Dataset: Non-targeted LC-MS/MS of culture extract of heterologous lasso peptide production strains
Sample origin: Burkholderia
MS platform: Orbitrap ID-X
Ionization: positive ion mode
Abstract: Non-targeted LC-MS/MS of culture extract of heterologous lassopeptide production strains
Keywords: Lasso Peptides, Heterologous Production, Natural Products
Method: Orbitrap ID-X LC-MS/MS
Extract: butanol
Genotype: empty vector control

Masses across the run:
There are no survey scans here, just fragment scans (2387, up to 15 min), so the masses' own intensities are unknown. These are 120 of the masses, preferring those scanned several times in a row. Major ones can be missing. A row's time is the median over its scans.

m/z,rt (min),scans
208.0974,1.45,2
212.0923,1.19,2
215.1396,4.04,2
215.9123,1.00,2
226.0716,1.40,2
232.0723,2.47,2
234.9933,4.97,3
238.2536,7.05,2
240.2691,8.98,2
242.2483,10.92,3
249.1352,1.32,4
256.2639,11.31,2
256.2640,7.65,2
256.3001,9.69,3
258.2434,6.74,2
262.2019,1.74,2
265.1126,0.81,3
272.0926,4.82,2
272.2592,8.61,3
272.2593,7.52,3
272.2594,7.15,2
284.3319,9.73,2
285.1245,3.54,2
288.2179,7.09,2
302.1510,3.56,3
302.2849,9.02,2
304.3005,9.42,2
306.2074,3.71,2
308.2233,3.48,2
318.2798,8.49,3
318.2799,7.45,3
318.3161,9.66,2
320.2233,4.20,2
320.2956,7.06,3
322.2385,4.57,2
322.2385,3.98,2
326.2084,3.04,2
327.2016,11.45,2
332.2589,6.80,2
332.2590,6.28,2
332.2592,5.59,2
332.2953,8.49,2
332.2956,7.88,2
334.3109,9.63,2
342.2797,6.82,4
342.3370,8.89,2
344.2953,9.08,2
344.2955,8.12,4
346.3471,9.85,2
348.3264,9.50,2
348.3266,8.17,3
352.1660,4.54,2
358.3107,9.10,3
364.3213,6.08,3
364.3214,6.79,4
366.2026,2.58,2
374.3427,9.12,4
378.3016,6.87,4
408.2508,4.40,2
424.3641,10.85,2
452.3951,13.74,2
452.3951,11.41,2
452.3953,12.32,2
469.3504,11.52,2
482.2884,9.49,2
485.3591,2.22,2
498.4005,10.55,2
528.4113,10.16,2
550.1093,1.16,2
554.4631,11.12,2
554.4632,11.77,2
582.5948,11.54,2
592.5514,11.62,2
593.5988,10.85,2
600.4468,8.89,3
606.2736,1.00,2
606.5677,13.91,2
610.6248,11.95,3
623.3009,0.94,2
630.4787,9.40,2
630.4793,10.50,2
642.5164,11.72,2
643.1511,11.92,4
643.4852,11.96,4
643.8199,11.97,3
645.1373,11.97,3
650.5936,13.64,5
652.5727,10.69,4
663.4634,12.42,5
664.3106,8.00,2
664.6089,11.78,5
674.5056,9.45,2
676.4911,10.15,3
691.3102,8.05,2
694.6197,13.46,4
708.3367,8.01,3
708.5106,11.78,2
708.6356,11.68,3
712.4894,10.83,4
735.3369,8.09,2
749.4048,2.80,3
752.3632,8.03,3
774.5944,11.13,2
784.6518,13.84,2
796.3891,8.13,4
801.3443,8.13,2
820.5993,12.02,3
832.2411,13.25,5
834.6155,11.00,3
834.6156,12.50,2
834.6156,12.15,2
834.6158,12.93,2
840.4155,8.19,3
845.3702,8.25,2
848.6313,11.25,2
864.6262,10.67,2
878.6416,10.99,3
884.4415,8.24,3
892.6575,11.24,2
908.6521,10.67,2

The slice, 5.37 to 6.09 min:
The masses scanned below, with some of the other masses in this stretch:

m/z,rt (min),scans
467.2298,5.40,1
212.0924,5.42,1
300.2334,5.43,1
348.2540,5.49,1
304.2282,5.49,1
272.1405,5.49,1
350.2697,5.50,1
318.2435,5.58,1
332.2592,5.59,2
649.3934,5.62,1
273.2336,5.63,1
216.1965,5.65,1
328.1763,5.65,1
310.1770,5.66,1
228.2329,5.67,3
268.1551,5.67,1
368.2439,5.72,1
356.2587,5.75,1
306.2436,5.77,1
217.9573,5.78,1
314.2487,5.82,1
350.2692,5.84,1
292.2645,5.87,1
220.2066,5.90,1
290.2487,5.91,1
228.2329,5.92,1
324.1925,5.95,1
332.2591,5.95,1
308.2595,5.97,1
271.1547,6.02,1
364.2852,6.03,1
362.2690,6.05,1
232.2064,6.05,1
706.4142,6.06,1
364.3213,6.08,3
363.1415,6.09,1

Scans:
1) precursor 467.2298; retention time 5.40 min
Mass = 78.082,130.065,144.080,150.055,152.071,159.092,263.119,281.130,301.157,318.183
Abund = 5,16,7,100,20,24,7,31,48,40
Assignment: Ion formula probably C25H31N4O5+.
Peak formulas, by exact mass:
130.065 C9H8N+
144.080 C10H10N+
150.055 C8H8NO2+
152.071 C8H10NO2+
159.092 C10H11N2+
301.157 C20H19N3+•

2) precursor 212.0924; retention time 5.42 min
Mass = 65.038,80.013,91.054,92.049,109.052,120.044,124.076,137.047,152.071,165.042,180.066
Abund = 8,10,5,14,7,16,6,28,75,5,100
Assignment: The ion is C10H14NO4+. Likely class: Benzene and substituted derivatives.
Peak formulas, by exact mass:
65.038 C5H5+ loss of C5H9NO4
80.013 C4H2NO+ loss of C6H12O3
91.054 C7H7+ loss of C3H7NO4
92.049 C6H6N+ loss of C4H8O4
120.044 C7H6NO+ loss of C3H8O3
124.076 C7H10NO+ loss of C3H4O3
137.047 C7H7NO2+•
152.071 C8H10NO2+ loss of C2H4O2
180.066 C9H10NO3+ loss of CH4O

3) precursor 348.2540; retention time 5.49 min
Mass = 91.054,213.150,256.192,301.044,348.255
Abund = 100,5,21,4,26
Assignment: C21H34NO3+; most likely C21H34NO3 as [M]+. No structure assigned. Likely class: Benzene and substituted derivatives.
Peak formulas, by exact mass:
91.054 C7H7+
348.255 precursor

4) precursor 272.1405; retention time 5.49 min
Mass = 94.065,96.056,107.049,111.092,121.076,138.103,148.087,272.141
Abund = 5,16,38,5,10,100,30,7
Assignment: Low-mass fragments fit 148.087 C8H10N3+, 138.103 C7H12N3+, 121.076 C7H9N2+, 107.049 C7H7O+, 96.056 C4H6N3+, 94.065 C6H8N+. Ranked ion formulas (unconfirmed): C15H18N3O2+ 0.48. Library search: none.

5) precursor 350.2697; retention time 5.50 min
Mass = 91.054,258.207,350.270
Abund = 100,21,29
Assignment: The ion is C21H36NO3+.
Peak formulas, by exact mass:
91.054 C7H7+
350.270 precursor

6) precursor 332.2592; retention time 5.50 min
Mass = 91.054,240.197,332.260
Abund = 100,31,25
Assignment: The ion is C21H34NO2+.
Peak formulas, by exact mass:
91.054 C7H7+
332.260 precursor

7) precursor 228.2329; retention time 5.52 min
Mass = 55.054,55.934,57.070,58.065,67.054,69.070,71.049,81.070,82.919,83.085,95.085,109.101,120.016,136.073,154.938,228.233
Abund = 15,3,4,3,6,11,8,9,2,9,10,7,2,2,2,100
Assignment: C14H30NO+; most likely C14H29NO as [M+H]+. No structure assigned.
Peak formulas, by exact mass:
55.054 C4H7+ loss of C10H23NO
57.070 C4H9+ loss of C10H21NO
58.065 C3H8N+ loss of C11H22O
67.054 C5H7+
69.070 C5H9+ loss of C9H21NO
71.049 C4H7O+ loss of C10H23N
81.070 C6H9+
83.085 C6H11+ loss of C8H19NO
95.085 C7H11+
109.101 C8H13+
228.233 precursor

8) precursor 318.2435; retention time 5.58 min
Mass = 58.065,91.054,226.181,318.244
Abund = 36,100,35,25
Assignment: The ion is C20H32NO2+.
Peak formulas, by exact mass:
58.065 C3H8N+
91.054 C7H7+
318.244 precursor

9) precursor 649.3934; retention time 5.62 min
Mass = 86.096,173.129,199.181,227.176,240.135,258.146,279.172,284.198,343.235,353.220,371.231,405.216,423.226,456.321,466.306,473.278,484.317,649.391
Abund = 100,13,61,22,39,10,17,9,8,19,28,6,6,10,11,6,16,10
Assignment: C32H53N6O8+; most likely C32H52N6O8 as [M+H]+. No structure assigned.
Peak formulas, by exact mass:
86.096 C5H12N+
173.129 C8H17N2O2+
199.181 C11H23N2O+
227.176 C12H23N2O2+
240.135 C13H20O4+•
279.172 C18H21N3+•
466.306 C28H40N3O3+ loss of C4H13N3O5
473.278 C30H37N2O3+
484.317 C28H42N3O4+ loss of C4H11N3O4
649.391 precursor

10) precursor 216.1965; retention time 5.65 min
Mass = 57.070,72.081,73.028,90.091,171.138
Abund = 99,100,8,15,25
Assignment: The ion is C12H26NO2+.
Peak formulas, by exact mass:
57.070 C4H9+ loss of C8H17NO2
72.081 C4H10N+ loss of C8H16O2
73.028 C3H5O2+ loss of C9H21N
90.091 C4H12NO+ loss of C8H14O
171.138 C10H19O2+ loss of C2H7N

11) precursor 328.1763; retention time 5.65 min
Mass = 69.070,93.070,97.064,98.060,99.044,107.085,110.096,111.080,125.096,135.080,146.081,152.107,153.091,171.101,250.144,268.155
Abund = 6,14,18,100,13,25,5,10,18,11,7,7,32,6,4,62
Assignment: The ion is C16H26NO6+.
Peak formulas, by exact mass:
69.070 C5H9+
93.070 C7H9+
97.064 C6H9O+
98.060 C5H8NO+
99.044 C5H7O2+
107.085 C8H11+
110.096 C7H12N+
111.080 C7H11O+
125.096 C8H13O+
135.080 C9H11O+ loss of C7H15NO5
146.081 C6H12NO3+ loss of C10H14O3
152.107 C9H14NO+ loss of C7H12O5
153.091 C9H13O2+ loss of C7H13NO4
171.101 C9H15O3+ loss of C7H11NO3
250.144 C14H20NO3+ loss of C2H6O3
268.155 C14H22NO4+ loss of C2H4O2

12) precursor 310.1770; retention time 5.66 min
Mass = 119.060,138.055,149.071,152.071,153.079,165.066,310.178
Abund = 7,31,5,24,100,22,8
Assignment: C15H24N3O4+; most likely C15H23N3O4 as [M+H]+. No structure assigned. This scan alone may not settle the call.
Peak formulas, by exact mass:
119.060 C7H7N2+ loss of C8H17NO4
138.055 C7H8NO2+ loss of C8H16N2O2
149.071 C8H9N2O+ loss of C7H15NO3
152.071 C8H10NO2+ loss of C7H14N2O2
153.079 C8H11NO2+•
165.066 C8H9N2O2+ loss of C7H15NO2
310.178 precursor

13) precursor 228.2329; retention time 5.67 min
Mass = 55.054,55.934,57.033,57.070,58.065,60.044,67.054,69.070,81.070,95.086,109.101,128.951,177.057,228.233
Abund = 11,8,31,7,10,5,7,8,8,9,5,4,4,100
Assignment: The ion is C14H30NO+.
Possible structures (probability):
16% 1-aminotetradecan-2-one, CCCCCCCCCCCCC(=O)CN as [M+H]+
7% CCC(=O)CCCCCCCC[N+](C)(C)C as [M]+ (in silico)
4% CCCCCCCCCC(=O)C[N+](C)(C)C as [M]+ (in silico)
73% something else
Peak formulas, by exact mass:
55.054 C4H7+ loss of C10H23NO
57.033 C3H5O+ loss of C11H25N
57.070 C4H9+ loss of C10H21NO
58.065 C3H8N+ loss of C11H22O
60.044 C2H6NO+ loss of C12H24
67.054 C5H7+
69.070 C5H9+ loss of C9H21NO
81.070 C6H9+
95.086 C7H11+
109.101 C8H13+
228.233 precursor

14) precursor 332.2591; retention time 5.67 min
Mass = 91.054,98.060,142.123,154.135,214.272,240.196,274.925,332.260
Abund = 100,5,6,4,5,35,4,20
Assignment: C21H34NO2+; most likely C21H33NO2 as [M+H]+. No structure assigned.
Peak formulas, by exact mass:
91.054 C7H7+
98.060 C5H8NO+
142.123 C8H16NO+ loss of C13H18O
240.196 C14H26NO2+ loss of C7H8
332.260 precursor

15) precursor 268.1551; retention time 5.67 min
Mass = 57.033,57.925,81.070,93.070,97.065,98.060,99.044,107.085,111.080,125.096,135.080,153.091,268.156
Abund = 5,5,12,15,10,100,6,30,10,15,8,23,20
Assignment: The ion is C14H22NO4+.
Peak formulas, by exact mass:
57.033 C3H5O+
81.070 C6H9+ loss of C8H13NO4
93.070 C7H9+ loss of C7H13NO4
97.065 C6H9O+ loss of C8H13NO3
98.060 C5H8NO+ loss of C9H14O3
99.044 C5H7O2+ loss of C9H15NO2
107.085 C8H11+ loss of C6H11NO4
111.080 C7H11O+ loss of C7H11NO3
125.096 C8H13O+ loss of C6H9NO3
135.080 C9H11O+ loss of C5H11NO3
153.091 C9H13O2+ loss of C5H9NO2
268.156 precursor

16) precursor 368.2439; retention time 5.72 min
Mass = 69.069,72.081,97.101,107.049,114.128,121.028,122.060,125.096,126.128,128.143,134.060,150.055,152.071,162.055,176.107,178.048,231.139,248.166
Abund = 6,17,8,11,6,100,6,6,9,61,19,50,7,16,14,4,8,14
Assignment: C20H34NO5+; most likely C20H33NO5 as [M+H]+. No structure assigned.
Peak formulas, by exact mass:
69.069 C5H9+
72.081 C4H10N+
97.101 C7H13+
107.049 C7H7O+
114.128 C7H16N+
121.028 C7H5O2+
122.060 C7H8NO+
125.096 C8H13O+
126.128 C8H16N+
128.143 C8H18N+
134.060 C8H8NO+
150.055 C8H8NO2+
152.071 C8H10NO2+
162.055 C9H8NO2+
176.107 C11H14NO+ loss of C9H20O4

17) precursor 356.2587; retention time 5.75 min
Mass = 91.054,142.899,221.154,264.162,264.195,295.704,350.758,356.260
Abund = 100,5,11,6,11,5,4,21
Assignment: The ion is C23H34NO2+.
Peak formulas, by exact mass:
91.054 C7H7+
221.154 C14H21O2+ loss of C9H13N
356.260 precursor

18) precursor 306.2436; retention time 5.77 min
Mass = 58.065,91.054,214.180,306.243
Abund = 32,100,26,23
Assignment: C19H32NO2+; most likely C19H32NO2 as [M]+. No structure assigned.
Possible structures for C19H32NO2 [M]+ (probability):
21% C[N+](C)(CCCCCCCCCC(=O)O)Cc1ccccc1 (in silico)
79% something else
Peak formulas, by exact mass:
58.065 C3H8N+
91.054 C7H7+
214.180 C12H24NO2+ loss of C7H8
306.243 precursor

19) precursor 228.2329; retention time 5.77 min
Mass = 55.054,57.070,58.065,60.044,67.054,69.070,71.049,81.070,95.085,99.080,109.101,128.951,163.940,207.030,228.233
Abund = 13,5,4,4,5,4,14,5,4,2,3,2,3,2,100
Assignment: The ion is C14H30NO+.
Possible structures for C14H29NO [M+H]+ (probability):
30% 2-aminotetradec-3-en-1-ol, CCCCCCCCCCC=CC(N)CO
70% something else
Peak formulas, by exact mass:
55.054 C4H7+ loss of C10H23NO
57.070 C4H9+ loss of C10H21NO
58.065 C3H8N+ loss of C11H22O
60.044 C2H6NO+ loss of C12H24
67.054 C5H7+
69.070 C5H9+ loss of C9H21NO
71.049 C4H7O+ loss of C10H23N
81.070 C6H9+
95.085 C7H11+
99.080 C6H11O+ loss of C8H19N
109.101 C8H13+
228.233 precursor

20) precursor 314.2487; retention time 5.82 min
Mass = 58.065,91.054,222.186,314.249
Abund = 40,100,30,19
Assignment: The ion is C21H32NO+.
Peak formulas, by exact mass:
58.065 C3H8N+
91.054 C7H7+
314.249 precursor

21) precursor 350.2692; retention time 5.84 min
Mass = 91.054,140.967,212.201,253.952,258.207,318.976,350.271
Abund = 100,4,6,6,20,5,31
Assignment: The ion is C21H36NO3+.
Peak formulas, by exact mass:
91.054 C7H7+
212.201 C13H26NO+ loss of C8H10O2
350.271 precursor

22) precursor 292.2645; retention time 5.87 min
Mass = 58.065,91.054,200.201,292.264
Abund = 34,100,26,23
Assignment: C19H34NO+; most likely C19H34NO as [M]+. No structure assigned. Likely class: Benzene and substituted derivatives.
Possible structures for C19H34NO [M]+ (probability):
22% C[N+](C)(CCCCCCCCCCO)Cc1ccccc1 (in silico)
78% something else
Peak formulas, by exact mass:
58.065 C3H8N+
91.054 C7H7+
200.201 C12H26NO+ loss of C7H8
292.264 precursor

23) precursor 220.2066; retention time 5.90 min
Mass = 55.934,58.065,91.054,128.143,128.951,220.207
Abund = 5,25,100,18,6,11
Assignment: The ion is C15H26N+. Likely class: Benzene and substituted derivatives.
Peak formulas, by exact mass:
58.065 C3H8N+ loss of C12H18
91.054 C7H7+ loss of C8H19N
128.143 C8H18N+ loss of C7H8
220.207 precursor

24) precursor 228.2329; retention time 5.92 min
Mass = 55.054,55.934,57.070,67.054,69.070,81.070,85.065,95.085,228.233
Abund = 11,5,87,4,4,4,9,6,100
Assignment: The ion is C14H30NO+. Likely class: Fatty Acyls.
Peak formulas, by exact mass:
55.054 C4H7+ loss of C10H23NO
57.070 C4H9+ loss of C10H21NO
67.054 C5H7+
69.070 C5H9+ loss of C9H21NO
81.070 C6H9+
85.065 C5H9O+ loss of C9H21N
95.085 C7H11+
228.233 precursor

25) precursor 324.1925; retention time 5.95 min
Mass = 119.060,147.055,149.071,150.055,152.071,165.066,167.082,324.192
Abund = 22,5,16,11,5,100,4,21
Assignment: C16H26N3O4+; most likely C16H25N3O4 as [M+H]+. No structure assigned.
Possible structures for C16H25N3O4 [M+H]+ (probability):
12% CCC(C)C(C)(O)CNC(=O)CN(C)c1ccccc1[N+](=O)[O-]
7% CN(CC(=O)NC(CO)CC(C)(C)C)c1ccccc1[N+](=O)[O-]
81% something else
Peak formulas, by exact mass:
119.060 C7H7N2+
147.055 C8H7N2O+ loss of C8H19NO3
149.071 C8H9N2O+ loss of C8H17NO3
150.055 C8H8NO2+ loss of C8H18N2O2
152.071 C8H10NO2+ loss of C8H16N2O2
165.066 C8H9N2O2+ loss of C8H17NO2
167.082 C8H11N2O2+ loss of C8H15NO2
324.192 precursor

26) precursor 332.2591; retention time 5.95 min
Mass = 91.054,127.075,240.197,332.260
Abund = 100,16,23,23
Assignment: The ion is C21H34NO2+. Likely class: Benzene and substituted derivatives.
Peak formulas, by exact mass:
91.054 C7H7+
127.075 C7H11O2+
240.197 C14H26NO2+ loss of C7H8
332.260 precursor

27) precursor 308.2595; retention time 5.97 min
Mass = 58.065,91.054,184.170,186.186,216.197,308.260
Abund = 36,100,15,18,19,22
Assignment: Ion formula probably C19H34NO2+.
Possible structures (probability):
14% benzyl dodecanoate, CCCCCCCCCCCC(=O)OCc1ccccc1 as [M+NH4]+
4% 10-[benzyl(ethyl)amino]decane-1,9-diol, CCN(Cc1ccccc1)CC(O)CCCCCCCCO as [M+H]+
82% something else
Peak formulas, by exact mass:
58.065 C3H8N+
91.054 C7H7+
184.170 C11H22NO+ loss of C8H12O
186.186 C11H24NO+ loss of C8H10O
216.197 C12H26NO2+ loss of C7H8
308.260 precursor

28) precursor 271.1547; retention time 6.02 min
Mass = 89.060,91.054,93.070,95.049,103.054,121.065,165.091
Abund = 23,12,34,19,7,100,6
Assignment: The ion is C14H23O5+.
Peak formulas, by exact mass:
89.060 C4H9O2+ loss of C10H14O3
91.054 C7H7+ loss of C7H16O5
93.070 C7H9+ loss of C7H14O5
95.049 C6H7O+ loss of C8H16O4
103.054 C8H7+
121.065 C8H9O+ loss of C6H14O4
165.091 C10H13O2+ loss of C4H10O3

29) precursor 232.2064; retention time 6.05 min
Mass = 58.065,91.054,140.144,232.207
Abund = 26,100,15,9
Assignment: The ion is C16H26N+.
Peak formulas, by exact mass:
58.065 C3H8N+ loss of C13H18
91.054 C7H7+ loss of C9H19N
140.144 C9H18N+ loss of C7H8
232.207 precursor

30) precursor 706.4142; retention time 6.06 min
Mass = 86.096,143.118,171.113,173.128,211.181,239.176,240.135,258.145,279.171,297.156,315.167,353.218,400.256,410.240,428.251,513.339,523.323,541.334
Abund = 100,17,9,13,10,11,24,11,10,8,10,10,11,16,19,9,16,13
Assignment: Low-mass fragments fit 173.128 C8H17N2O2+, 171.113 C8H15N2O2+, 143.118 C7H15N2O+, 86.096 C5H12N+. Ranked ion formulas (unconfirmed): C34H56N7O9+ 0.08. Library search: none.

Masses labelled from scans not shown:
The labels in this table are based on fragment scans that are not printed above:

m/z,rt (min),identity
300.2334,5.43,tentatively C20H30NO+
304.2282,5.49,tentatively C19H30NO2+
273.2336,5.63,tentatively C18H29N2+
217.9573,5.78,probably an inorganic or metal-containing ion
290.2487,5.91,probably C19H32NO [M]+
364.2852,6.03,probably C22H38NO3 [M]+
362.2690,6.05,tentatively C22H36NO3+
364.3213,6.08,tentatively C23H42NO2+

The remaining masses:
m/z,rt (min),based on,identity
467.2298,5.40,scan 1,tentatively C25H31N4O5+
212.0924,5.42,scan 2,C10H14NO4+
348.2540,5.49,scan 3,probably C21H34NO3 [M]+
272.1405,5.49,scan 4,unknown
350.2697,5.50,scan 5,C21H36NO3+
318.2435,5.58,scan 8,C20H32NO2+
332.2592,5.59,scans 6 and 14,probably C21H33NO2 [M+H]+
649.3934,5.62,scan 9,probably C32H52N6O8 [M+H]+
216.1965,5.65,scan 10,C12H26NO2+
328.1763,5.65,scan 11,C16H26NO6+
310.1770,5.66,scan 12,probably C15H23N3O4 [M+H]+
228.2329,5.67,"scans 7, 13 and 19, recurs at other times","probably C14H29NO [M+H]+ (perhaps background, or a peak's tail)"
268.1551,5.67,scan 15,C14H22NO4+
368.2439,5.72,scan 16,probably C20H33NO5 [M+H]+
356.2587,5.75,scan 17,C23H34NO2+
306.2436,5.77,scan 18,probably C19H32NO2 [M]+
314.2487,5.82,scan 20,C21H32NO+
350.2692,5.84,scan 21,C21H36NO3+
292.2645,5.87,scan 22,probably C19H34NO [M]+
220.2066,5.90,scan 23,C15H26N+
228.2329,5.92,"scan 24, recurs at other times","C14H30NO+ (perhaps background, or a peak's tail)"
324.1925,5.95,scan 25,probably C16H25N3O4 [M+H]+
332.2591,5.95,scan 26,C21H34NO2+
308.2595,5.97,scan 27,tentatively C19H34NO2+
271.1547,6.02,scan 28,"C14H23O5+, in a PEG-type series, so probably a contaminant"
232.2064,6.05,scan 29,C16H26N+
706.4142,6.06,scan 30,unknown
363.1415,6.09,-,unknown